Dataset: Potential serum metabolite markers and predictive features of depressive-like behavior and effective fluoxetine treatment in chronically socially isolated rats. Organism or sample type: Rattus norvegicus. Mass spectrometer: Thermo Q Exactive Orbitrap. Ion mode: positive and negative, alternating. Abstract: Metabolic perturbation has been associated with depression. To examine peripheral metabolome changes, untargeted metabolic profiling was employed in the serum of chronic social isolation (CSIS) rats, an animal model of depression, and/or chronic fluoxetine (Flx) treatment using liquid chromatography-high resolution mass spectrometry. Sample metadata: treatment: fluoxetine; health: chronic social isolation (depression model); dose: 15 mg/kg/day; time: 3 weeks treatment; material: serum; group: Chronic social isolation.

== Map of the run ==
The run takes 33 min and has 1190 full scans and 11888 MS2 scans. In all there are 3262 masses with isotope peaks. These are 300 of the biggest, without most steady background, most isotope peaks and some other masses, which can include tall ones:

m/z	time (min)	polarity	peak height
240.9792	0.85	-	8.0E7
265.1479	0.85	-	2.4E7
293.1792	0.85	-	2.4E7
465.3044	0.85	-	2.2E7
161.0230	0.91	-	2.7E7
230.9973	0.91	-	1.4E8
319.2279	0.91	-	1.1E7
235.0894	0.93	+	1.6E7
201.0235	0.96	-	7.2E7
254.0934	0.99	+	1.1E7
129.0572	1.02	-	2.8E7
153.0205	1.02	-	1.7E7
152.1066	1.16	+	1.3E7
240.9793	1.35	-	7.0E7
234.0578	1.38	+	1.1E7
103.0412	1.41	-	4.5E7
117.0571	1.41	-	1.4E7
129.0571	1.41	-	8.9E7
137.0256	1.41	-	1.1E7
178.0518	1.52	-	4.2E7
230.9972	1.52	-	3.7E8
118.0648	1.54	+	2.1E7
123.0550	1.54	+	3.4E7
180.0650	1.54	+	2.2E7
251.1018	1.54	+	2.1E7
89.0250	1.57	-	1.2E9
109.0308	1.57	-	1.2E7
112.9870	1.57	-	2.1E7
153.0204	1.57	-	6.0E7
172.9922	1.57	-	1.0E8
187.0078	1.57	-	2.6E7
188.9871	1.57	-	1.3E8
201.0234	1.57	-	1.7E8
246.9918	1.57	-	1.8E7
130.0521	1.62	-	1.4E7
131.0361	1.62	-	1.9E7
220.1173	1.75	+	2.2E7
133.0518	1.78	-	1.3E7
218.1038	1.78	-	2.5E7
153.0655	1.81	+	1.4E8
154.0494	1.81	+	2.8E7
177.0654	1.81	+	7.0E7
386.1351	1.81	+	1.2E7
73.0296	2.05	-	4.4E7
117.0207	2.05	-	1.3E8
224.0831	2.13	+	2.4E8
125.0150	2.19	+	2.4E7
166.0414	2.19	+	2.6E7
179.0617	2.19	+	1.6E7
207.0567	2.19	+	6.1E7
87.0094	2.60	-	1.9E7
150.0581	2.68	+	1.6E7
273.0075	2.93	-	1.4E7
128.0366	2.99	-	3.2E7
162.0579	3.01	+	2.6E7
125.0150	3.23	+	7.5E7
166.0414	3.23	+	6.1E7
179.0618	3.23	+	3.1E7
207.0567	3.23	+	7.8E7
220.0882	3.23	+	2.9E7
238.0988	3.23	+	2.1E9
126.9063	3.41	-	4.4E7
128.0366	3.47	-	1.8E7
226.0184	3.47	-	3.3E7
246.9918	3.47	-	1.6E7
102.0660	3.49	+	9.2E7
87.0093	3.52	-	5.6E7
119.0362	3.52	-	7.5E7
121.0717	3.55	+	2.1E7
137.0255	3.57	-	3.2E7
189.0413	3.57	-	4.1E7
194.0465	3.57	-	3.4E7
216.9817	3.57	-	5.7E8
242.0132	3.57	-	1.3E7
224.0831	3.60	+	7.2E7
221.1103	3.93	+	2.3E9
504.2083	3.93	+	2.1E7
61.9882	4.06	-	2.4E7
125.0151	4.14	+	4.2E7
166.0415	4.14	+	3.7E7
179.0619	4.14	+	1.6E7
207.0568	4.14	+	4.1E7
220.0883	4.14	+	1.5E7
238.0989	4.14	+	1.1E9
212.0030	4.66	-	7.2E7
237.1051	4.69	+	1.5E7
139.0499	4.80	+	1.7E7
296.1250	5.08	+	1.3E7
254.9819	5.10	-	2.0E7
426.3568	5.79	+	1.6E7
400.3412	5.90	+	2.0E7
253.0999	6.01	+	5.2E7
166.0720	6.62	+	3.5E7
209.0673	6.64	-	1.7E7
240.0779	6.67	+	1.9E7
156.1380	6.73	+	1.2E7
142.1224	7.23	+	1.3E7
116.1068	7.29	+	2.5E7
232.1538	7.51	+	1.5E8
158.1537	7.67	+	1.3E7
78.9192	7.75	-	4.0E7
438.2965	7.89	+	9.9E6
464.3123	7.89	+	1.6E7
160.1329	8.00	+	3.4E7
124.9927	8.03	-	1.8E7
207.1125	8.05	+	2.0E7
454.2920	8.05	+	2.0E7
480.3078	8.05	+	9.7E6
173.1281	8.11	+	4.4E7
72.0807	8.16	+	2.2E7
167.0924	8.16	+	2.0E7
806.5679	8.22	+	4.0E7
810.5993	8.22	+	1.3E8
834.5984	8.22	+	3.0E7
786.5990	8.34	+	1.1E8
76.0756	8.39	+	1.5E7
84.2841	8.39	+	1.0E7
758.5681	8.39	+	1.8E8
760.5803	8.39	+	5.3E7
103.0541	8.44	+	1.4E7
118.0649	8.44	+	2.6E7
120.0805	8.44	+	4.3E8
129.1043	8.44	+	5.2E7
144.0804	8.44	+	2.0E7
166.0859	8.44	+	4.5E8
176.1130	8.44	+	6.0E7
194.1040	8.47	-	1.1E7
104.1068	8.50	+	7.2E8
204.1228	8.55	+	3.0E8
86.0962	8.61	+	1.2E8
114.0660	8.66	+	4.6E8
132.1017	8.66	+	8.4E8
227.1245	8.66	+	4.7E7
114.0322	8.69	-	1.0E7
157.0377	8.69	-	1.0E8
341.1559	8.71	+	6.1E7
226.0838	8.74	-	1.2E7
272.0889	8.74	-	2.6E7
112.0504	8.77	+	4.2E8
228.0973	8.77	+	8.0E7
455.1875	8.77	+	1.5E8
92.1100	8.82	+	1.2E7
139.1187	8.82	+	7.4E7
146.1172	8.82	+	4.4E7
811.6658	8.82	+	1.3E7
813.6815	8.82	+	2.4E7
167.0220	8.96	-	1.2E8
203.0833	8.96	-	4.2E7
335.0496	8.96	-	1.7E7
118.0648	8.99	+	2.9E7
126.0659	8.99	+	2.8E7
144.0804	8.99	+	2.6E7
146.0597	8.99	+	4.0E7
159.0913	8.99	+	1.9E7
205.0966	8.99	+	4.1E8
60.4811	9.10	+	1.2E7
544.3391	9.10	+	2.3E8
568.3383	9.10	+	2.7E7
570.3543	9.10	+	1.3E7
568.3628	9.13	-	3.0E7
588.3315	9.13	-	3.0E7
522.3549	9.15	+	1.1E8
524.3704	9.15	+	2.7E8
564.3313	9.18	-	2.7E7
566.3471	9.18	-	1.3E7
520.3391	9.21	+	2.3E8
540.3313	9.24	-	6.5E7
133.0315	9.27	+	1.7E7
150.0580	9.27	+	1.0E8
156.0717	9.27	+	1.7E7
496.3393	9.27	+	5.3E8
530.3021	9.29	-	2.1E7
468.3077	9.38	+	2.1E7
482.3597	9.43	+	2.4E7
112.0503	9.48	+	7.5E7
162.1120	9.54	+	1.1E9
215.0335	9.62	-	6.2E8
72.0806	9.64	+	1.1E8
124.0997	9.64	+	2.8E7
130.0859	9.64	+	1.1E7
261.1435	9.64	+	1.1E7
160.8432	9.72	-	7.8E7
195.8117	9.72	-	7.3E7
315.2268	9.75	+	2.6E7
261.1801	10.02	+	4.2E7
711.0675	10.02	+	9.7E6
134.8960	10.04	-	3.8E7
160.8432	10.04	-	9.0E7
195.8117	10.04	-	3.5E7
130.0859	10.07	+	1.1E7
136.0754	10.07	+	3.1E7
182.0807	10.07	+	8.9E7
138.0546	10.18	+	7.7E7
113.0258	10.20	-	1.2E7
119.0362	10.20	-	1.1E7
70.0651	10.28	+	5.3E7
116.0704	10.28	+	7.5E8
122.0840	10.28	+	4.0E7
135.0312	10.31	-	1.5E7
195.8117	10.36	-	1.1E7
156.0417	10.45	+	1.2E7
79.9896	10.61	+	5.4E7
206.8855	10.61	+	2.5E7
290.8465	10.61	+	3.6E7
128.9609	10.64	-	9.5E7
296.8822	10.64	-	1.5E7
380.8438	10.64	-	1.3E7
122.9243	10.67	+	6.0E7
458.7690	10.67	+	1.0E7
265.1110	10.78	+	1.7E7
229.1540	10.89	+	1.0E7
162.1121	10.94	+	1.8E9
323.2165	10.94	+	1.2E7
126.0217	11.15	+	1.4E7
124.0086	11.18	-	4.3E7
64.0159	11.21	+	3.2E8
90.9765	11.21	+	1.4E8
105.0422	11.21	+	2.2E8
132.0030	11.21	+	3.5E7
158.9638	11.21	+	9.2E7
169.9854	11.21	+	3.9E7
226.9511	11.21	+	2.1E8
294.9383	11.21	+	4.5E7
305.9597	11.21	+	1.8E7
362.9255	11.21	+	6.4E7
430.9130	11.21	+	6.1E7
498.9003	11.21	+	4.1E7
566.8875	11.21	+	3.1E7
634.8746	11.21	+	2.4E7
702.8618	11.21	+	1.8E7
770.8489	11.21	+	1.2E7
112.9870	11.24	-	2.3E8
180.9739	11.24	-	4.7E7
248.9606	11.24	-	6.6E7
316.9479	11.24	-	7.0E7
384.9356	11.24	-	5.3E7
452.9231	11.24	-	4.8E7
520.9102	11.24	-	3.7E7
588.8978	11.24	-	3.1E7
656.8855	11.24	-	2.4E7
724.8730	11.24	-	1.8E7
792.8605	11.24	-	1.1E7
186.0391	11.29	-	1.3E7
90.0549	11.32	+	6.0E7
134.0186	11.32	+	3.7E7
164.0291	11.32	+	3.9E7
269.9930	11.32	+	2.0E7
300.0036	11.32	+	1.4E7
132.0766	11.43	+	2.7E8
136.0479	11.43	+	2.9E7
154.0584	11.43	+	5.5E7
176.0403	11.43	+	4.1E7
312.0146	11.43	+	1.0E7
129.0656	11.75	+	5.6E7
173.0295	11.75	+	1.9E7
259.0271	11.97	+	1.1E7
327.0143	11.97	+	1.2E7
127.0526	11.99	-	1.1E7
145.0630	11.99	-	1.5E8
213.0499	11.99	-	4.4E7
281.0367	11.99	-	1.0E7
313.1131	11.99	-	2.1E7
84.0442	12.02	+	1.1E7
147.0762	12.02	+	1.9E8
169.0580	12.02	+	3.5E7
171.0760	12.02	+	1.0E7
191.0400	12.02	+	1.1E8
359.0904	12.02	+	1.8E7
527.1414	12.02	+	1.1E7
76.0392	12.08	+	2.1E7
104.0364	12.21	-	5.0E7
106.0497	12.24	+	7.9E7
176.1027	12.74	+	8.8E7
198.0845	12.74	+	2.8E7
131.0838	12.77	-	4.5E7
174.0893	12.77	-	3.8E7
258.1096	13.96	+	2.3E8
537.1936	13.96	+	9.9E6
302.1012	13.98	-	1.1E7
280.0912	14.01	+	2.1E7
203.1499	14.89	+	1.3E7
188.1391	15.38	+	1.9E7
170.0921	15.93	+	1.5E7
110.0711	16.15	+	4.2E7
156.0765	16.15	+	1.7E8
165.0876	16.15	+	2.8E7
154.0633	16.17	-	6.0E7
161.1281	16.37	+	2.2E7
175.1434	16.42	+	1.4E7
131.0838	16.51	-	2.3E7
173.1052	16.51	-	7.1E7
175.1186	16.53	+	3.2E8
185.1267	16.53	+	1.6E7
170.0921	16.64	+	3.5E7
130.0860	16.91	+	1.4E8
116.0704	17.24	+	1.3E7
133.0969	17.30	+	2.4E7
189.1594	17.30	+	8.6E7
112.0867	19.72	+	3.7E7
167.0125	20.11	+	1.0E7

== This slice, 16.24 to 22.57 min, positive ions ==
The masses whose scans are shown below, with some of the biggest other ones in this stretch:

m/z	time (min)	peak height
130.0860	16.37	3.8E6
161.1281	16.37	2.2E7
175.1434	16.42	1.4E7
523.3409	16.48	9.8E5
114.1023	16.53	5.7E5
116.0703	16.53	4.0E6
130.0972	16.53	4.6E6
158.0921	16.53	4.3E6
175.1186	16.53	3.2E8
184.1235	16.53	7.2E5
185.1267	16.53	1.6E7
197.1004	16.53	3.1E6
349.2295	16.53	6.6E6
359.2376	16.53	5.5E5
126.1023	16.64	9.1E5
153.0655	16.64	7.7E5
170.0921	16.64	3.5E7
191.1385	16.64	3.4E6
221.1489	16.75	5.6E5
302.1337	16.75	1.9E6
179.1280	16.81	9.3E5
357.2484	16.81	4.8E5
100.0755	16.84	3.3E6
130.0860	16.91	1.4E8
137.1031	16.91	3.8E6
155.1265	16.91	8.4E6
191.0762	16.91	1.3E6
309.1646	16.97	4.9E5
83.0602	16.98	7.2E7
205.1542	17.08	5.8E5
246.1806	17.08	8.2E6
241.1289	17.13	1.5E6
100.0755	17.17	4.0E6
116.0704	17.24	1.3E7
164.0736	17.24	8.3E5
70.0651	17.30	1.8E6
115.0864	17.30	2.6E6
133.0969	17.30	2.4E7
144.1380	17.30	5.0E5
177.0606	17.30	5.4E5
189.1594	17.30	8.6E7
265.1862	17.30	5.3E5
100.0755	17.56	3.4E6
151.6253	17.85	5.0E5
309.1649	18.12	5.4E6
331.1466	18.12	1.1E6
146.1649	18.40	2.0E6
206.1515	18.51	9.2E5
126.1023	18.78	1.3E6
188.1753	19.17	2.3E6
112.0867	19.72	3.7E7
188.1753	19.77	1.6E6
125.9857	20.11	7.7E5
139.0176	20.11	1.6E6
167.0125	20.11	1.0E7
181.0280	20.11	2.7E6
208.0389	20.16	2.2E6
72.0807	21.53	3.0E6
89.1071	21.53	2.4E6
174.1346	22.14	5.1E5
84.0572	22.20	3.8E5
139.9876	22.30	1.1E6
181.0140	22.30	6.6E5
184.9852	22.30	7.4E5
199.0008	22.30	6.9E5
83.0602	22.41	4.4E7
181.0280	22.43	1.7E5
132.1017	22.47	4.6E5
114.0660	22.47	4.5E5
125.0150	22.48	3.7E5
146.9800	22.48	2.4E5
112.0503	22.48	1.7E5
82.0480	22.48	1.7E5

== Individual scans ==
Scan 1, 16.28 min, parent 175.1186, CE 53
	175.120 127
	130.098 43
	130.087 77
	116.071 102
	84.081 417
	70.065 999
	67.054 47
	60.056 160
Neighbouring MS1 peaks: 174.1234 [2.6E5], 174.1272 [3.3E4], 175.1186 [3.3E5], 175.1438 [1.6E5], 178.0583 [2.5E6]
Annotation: Likely Arginine, NC(N)=NCCCC(N)C(=O)O (C6H14N4O2, [M+H]+). Estimated probability 0.81. Likely class: Carboxylic acids and derivatives.
Fragment ions: m/z 70.065 C4H8N+; m/z 84.081 C5H10N+ loss of CH5N3O2; m/z 116.071 C5H10NO2+ loss of CH5N3; m/z 130.098 C5H12N3O+ loss of CH3NO; m/z 175.120 C6H15N4O2+ precursor
Structure candidates for C6H14N4O2 [M+H]+, most likely first: Arginine, NC(N)=NCCCC(N)C(=O)O: 0.81; something else: 0.19

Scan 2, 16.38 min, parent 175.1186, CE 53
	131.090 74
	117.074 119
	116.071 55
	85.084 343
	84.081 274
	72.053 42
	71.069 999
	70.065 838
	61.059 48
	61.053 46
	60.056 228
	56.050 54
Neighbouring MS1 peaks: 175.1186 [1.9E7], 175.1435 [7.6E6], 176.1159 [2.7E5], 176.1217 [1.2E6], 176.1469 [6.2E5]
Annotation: Ion formula C6H15N4O2+; adduct and structure open. Much of the strong signal is not assigned to this ion.

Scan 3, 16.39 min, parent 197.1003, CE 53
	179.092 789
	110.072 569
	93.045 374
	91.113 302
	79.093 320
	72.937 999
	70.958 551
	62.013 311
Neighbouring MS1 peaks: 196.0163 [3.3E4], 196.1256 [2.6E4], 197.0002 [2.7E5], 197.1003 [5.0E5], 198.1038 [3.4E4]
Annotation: Comes out with scan 1, and the two masses fit one molecule, C6H14N4O2, as [M+H]+ there and [M+Na]+ here. The ion is then C6H14N4NaO2+.

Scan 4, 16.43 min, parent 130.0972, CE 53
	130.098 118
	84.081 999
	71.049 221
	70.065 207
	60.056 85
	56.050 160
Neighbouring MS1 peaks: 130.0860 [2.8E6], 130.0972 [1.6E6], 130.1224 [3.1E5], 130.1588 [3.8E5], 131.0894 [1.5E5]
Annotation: Ion formula C5H12N3O+; adduct and structure open. The spectrum may be mixed.

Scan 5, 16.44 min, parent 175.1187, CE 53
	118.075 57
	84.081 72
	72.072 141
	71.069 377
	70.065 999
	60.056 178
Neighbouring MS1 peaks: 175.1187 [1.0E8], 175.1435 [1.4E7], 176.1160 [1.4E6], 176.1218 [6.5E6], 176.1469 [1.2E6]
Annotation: Tentatively Arginine, NC(N)=NCCCC(N)C(=O)O (C6H14N4O2, [M+H]+). Estimated probability 0.55. Likely class: Carboxylic acids and derivatives.
Fragment ions: m/z 70.065 C4H8N+; m/z 84.081 C5H10N+ loss of CH5N3O2
Structure candidates for C6H14N4O2 [M+H]+, most likely first: Arginine, NC(N)=NCCCC(N)C(=O)O: 0.55; something else: 0.45

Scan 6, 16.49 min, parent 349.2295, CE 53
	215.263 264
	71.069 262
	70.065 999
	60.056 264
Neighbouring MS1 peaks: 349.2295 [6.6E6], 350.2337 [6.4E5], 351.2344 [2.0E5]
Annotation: This mass peaks at the same time as that of scan 1, and together they fit one molecule, C6H14N4O2, as [M+H]+ there and [2M+H]+ here. Likely Arginine, NC(N)=NCCCC(N)C(=O)O (C6H14N4O2, [2M+H]+). Estimated probability 0.86. Likely class: Carboxylic acids and derivatives. This ion alone may not settle the call.
Fragment ions: m/z 70.065 C4H8N+

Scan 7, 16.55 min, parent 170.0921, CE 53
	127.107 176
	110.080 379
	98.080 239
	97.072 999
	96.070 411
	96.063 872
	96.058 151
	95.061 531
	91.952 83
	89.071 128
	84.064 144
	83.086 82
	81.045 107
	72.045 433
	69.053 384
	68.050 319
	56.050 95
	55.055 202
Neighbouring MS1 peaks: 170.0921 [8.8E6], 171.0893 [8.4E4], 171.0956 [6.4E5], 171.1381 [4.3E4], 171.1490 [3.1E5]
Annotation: Ion C7H12N3O2+, likely [M+H]+ of C7H11N3O2; structure open. Much of the strong signal is not assigned to this ion.

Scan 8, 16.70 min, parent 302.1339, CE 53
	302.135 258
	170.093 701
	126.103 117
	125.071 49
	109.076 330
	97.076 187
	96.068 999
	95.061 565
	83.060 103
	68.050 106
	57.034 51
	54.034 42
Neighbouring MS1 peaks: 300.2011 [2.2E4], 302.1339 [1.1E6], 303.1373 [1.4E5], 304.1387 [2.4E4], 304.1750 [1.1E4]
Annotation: Ion formula C12H20N3O6+; adduct and structure open. Estimated probability 0.99.
Fragment ions: m/z 54.034 C3H4N+; m/z 57.034 C3H5O+; m/z 68.050 C4H6N+; m/z 83.060 C4H7N2+; m/z 95.061 C5H7N2+; m/z 97.076 C5H9N2+; m/z 109.076 C6H9N2+; m/z 125.071 C6H9N2O+; m/z 126.103 C6H12N3+; m/z 170.093 C7H12N3O2+; m/z 302.135 C12H20N3O6+ precursor
Structure candidates, most likely first: C[n+]1cc(CC(N)C(=O)O)n(C2OC(CO)C(O)C2O)c1 as [M]+: 0.20; Cn1cncc1CC(NC1OC(CO)C(O)C1O)C(=O)O as [M+H]+ (in silico): 0.16; something else: 0.64

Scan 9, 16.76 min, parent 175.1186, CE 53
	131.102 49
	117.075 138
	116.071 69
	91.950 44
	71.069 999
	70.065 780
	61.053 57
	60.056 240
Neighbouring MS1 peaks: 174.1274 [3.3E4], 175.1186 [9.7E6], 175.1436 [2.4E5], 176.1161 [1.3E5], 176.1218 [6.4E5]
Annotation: Ion formula C6H15N4O2+; adduct and structure open. Much of the strong signal is not assigned to this ion.

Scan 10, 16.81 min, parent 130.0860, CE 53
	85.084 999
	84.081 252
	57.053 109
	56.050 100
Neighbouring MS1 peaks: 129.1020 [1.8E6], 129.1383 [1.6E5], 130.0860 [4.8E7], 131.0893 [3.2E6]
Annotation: Ion C6H12NO2+, likely [M+H]+ of C6H11NO2; structure open. Much of the strong signal is not assigned to this ion.

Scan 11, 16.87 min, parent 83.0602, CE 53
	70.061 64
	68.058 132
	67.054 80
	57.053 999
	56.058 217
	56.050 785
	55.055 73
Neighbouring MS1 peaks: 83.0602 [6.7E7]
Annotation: Ion formula C4H7N2+; adduct and structure open. Possibly formed in the source. Much of the strong signal is not assigned to this ion.

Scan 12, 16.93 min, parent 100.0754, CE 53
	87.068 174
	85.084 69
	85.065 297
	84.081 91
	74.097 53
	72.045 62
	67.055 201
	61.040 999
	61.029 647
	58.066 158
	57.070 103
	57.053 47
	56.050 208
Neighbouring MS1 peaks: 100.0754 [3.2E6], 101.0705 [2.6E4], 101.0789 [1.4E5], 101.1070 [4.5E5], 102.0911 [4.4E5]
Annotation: Ion formula C5H10NO+; adduct and structure open. Much of the strong signal is not assigned to this ion.

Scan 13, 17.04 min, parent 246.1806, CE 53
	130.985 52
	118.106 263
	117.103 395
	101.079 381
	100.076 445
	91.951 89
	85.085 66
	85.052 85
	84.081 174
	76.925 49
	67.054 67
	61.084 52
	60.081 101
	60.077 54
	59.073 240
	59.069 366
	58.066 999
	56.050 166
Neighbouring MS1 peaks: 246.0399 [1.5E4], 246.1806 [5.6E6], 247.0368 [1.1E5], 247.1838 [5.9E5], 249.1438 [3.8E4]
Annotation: Ion formula probably C11H24N3O3+. Estimated probability 0.70.
Fragment ions: m/z 56.050 C3H6N+; m/z 58.066 C3H8N+; m/z 60.081 C3H10N+; m/z 67.054 C5H7+; m/z 84.081 C5H10N+; m/z 100.076 C5H10NO+; m/z 117.103 C5H13N2O+
Structure candidates for C11H24N3O3 [M]+, most likely first: C[N+](C)(C)CC(=O)NCCCCC(N)C(=O)O: 0.41; C[N+](C)(C)CC(=O)NC(CCCCN)C(=O)O (in silico): 0.05; something else: 0.54

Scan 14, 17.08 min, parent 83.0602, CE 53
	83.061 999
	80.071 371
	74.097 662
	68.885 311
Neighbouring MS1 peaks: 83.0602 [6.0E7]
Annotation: Ion formula probably C4H7N2+. Possibly formed in the source. Much of the strong signal is not assigned to this ion.

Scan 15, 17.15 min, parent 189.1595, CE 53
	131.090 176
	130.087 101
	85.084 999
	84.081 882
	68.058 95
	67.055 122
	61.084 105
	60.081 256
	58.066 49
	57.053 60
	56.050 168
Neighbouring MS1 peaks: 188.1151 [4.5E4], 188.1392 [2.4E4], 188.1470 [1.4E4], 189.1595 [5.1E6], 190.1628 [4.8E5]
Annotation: Ion formula C9H21N2O2+; adduct and structure open. Estimated probability 1.00. Likely class: Carboxylic acids and derivatives.
Fragment ions: m/z 56.050 C3H6N+; m/z 58.066 C3H8N+; m/z 60.081 C3H10N+; m/z 67.055 C5H7+; m/z 84.081 C5H10N+; m/z 130.087 C6H12NO2+ loss of C3H9N

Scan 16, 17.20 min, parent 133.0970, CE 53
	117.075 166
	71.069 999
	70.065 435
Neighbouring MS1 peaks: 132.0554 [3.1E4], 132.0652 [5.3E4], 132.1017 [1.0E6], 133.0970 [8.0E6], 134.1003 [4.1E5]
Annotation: Ion C5H13N2O2+, likely [M+H]+ of C5H12N2O2; structure open. Much of the strong signal is not assigned to this ion.

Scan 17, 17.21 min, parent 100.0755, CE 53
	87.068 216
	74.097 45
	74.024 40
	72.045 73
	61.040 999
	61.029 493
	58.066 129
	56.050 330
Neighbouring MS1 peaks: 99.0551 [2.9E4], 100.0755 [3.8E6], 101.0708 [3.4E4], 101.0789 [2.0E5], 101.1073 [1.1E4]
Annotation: Ion formula C5H10NO+; adduct and structure open. Much of the strong signal is not assigned to this ion.

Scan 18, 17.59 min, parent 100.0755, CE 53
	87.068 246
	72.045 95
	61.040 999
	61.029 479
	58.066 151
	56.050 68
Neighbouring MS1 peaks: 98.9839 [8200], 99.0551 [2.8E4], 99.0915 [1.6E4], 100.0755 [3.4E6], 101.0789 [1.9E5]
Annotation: Ion formula C5H10NO+; adduct and structure open. Much of the strong signal is not assigned to this ion.

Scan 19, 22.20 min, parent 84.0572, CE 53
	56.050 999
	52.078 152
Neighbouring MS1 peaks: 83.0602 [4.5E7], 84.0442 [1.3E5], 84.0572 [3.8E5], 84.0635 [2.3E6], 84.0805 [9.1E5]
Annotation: Ion C3H6N3+, likely [M+H]+ of C3H5N3; structure open. The spectrum may be mixed.

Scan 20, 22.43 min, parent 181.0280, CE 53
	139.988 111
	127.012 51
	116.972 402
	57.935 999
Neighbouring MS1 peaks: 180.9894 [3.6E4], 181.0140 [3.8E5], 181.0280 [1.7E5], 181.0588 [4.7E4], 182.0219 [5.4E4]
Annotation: Likely inorganic or metal-containing ion. Estimated probability 0.80. The spectrum may be mixed.

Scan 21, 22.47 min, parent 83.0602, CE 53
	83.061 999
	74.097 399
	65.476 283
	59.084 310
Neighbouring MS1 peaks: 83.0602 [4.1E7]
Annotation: Ion formula C4H7N2+; adduct and structure open. A better scan would help confirm this.

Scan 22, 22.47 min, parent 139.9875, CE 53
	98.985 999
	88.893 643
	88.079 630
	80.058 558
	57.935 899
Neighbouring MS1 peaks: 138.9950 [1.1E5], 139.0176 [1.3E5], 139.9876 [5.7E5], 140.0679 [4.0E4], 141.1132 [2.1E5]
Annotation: Likely inorganic or metal-containing ion. Estimated probability 0.65.

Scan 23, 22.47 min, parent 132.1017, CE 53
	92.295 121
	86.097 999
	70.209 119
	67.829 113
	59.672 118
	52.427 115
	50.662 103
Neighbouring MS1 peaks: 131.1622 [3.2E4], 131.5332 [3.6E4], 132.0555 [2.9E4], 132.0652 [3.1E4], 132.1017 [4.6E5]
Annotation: Ion C6H14NO2+, likely [M+H]+ of C6H13NO2; structure open. Estimated probability 0.71. Likely class: Carboxylic acids and derivatives. A better scan would help confirm this.
Fragment ions: m/z 86.097 C5H12N+ loss of CH2O2

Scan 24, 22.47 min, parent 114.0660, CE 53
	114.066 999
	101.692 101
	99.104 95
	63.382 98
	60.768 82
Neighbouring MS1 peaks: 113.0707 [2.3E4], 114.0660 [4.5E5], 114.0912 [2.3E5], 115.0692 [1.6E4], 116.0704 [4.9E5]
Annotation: Ion formula probably C4H8N3O+. A better scan would help confirm this.

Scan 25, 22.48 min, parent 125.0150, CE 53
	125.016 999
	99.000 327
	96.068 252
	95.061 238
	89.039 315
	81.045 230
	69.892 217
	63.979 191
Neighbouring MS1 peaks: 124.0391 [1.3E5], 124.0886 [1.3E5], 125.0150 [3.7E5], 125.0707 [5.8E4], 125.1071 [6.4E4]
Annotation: Ion formula C7H6Cl+; adduct and structure open. Possibly formed in the source.

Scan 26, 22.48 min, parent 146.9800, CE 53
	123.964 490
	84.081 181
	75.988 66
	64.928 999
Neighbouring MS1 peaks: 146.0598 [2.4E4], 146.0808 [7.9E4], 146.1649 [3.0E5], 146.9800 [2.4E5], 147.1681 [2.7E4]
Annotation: Likely inorganic or metal-containing ion. Estimated probability 0.80.

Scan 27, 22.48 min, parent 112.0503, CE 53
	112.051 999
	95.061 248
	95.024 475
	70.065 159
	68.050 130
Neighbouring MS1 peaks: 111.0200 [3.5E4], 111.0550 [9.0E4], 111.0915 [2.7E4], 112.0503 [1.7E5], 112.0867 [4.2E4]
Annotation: Ion C4H6N3O+, likely [M+H]+ of C4H5N3O; structure open.

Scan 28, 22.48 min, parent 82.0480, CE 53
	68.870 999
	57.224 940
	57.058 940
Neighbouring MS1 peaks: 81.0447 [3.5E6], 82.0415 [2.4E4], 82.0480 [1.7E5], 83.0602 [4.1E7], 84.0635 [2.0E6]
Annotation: Ion formula C4H5N2+; adduct and structure open. What was isolated is the M+1 isotope of that ion.

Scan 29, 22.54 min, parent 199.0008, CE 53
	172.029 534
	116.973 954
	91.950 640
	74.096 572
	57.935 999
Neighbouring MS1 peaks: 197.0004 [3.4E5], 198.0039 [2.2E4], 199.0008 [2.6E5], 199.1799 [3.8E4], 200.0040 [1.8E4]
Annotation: Likely inorganic or metal-containing ion. Estimated probability 0.80.

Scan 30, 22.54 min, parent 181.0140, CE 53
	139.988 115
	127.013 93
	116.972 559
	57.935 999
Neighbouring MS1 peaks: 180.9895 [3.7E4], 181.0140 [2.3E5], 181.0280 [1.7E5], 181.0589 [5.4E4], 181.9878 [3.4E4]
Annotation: Likely inorganic or metal-containing ion. Estimated probability 0.80. The spectrum may be mixed.

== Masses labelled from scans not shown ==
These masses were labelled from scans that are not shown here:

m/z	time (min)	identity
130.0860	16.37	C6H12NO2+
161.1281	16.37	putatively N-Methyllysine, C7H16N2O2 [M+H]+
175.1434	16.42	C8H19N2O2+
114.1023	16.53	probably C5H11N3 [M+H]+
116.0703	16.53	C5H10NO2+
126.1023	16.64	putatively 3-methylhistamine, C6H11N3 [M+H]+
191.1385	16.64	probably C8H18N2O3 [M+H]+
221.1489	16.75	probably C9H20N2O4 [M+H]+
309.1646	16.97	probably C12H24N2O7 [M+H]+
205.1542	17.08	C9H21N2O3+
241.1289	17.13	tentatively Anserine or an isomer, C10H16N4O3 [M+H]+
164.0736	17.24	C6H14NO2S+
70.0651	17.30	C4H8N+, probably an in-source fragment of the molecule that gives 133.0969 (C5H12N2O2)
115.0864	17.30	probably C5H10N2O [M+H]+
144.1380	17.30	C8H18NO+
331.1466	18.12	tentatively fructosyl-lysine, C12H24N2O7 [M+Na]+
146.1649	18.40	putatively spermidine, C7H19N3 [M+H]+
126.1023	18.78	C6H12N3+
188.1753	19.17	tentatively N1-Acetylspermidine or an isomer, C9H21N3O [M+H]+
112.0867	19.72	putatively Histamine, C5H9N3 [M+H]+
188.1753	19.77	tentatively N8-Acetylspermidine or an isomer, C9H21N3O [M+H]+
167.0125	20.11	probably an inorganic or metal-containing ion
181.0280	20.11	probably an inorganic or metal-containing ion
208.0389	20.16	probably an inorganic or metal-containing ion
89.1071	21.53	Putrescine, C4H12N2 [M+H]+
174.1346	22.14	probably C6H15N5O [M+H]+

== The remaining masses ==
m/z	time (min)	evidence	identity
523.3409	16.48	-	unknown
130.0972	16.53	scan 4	probably C5H12N3O+ (the spectrum may be mixed)
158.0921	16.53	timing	probably [M+H-NH3]+ of the molecule that gives 175.1186 (likely Arginine)
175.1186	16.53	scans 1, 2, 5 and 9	likely Arginine, C6H14N4O2 [M+H]+
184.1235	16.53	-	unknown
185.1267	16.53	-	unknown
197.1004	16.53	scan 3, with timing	probably [M+Na]+ of the molecule that gives 175.1186 (likely Arginine)
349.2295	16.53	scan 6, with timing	probably [2M+H]+ of the molecule that gives 175.1186 (likely Arginine)
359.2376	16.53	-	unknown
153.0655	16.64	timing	probably [M+H-NH3]+ of the molecule that gives 170.0921 (C7H11N3O2)
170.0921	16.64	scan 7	probably C7H11N3O2 [M+H]+ (the spectrum may be mixed)
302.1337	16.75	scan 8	C12H20N3O6+
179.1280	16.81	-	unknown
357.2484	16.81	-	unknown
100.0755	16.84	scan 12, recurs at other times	probably C5H10NO+ (the spectrum may be mixed) (perhaps background, or a peak's tail)
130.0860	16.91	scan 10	probably C6H11NO2 [M+H]+ (the spectrum may be mixed)
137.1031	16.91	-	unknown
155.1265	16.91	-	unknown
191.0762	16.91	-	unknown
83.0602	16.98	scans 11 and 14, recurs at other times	probably C4H7N2+ (the spectrum may be mixed) (perhaps background, or a peak's tail)
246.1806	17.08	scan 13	tentatively C11H24N3O3+
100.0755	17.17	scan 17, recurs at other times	probably C5H10NO+ (the spectrum may be mixed) (perhaps background, or a peak's tail)
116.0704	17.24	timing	probably [M+H-NH3]+ of the molecule that gives 133.0969 (C5H12N2O2)
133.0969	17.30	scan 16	probably C5H12N2O2 [M+H]+ (the spectrum may be mixed)
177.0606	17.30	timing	probably [M+2Na-H]+ of the molecule that gives 133.0969 (C5H12N2O2)
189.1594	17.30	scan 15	C9H21N2O2+
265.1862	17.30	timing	probably [2M+H]+ of the molecule that gives 133.0969 (C5H12N2O2)
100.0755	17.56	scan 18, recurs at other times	probably C5H10NO+ (the spectrum may be mixed) (perhaps background, or a peak's tail)
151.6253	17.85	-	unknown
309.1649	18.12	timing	probably [M+H]+ of the molecule that gives 331.1466 (tentatively fructosyl-lysine)
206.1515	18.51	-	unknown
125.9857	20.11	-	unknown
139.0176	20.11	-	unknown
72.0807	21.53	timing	probably [M+H-NH3]+ of the molecule that gives 89.1071 (Putrescine)
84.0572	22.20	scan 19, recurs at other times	probably C3H5N3 [M+H]+ (the spectrum may be mixed) (perhaps background, or a peak's tail)
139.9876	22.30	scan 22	probably an inorganic or metal-containing ion
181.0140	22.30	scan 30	probably an inorganic or metal-containing ion
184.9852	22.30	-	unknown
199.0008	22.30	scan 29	probably an inorganic or metal-containing ion
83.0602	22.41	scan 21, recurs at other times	probably C4H7N2+ (perhaps background, or a peak's tail)
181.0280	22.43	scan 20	probably an inorganic or metal-containing ion
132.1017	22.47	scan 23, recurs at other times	probably C6H13NO2 [M+H]+ (perhaps background, or a peak's tail)
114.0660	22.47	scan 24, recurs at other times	tentatively C4H8N3O+ (perhaps background, or a peak's tail)
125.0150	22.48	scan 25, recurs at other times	probably C7H6Cl+ (perhaps background, or a peak's tail)
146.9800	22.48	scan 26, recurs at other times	probably an inorganic or metal-containing ion (perhaps background, or a peak's tail)
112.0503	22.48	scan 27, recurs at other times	probably C4H5N3O [M+H]+ (perhaps background, or a peak's tail)
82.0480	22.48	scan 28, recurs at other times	perhaps an isotope peak of C4H5N2+ (perhaps background, or a peak's tail)

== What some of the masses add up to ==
- At 16.53 min, 4 masses probably come from one molecule, likely Arginine (C6H14N4O2): 175.1186 [M+H]+, 197.1004 [M+Na]+, 349.2295 [2M+H]+ and 158.0921 [M+H-NH3]+.
- At 16.64 min, 2 masses probably come from one molecule, C7H11N3O2: 170.0921 [M+H]+ and 153.0655 [M+H-NH3]+.
- At 17.30 min, 5 masses probably come from one molecule, C5H12N2O2: 133.0969 [M+H]+, 177.0606 [M+2Na-H]+, 265.1862 [2M+H]+, 116.0704 [M+H-NH3]+ and 70.0651 fragment.
- At 18.12 min, 2 masses probably come from one molecule, tentatively fructosyl-lysine (C12H24N2O7): 331.1466 [M+Na]+ and 309.1649 [M+H]+.
- At 21.53 min, 2 masses probably come from one molecule, Putrescine (C4H12N2): 89.1071 [M+H]+ and 72.0807 [M+H-NH3]+.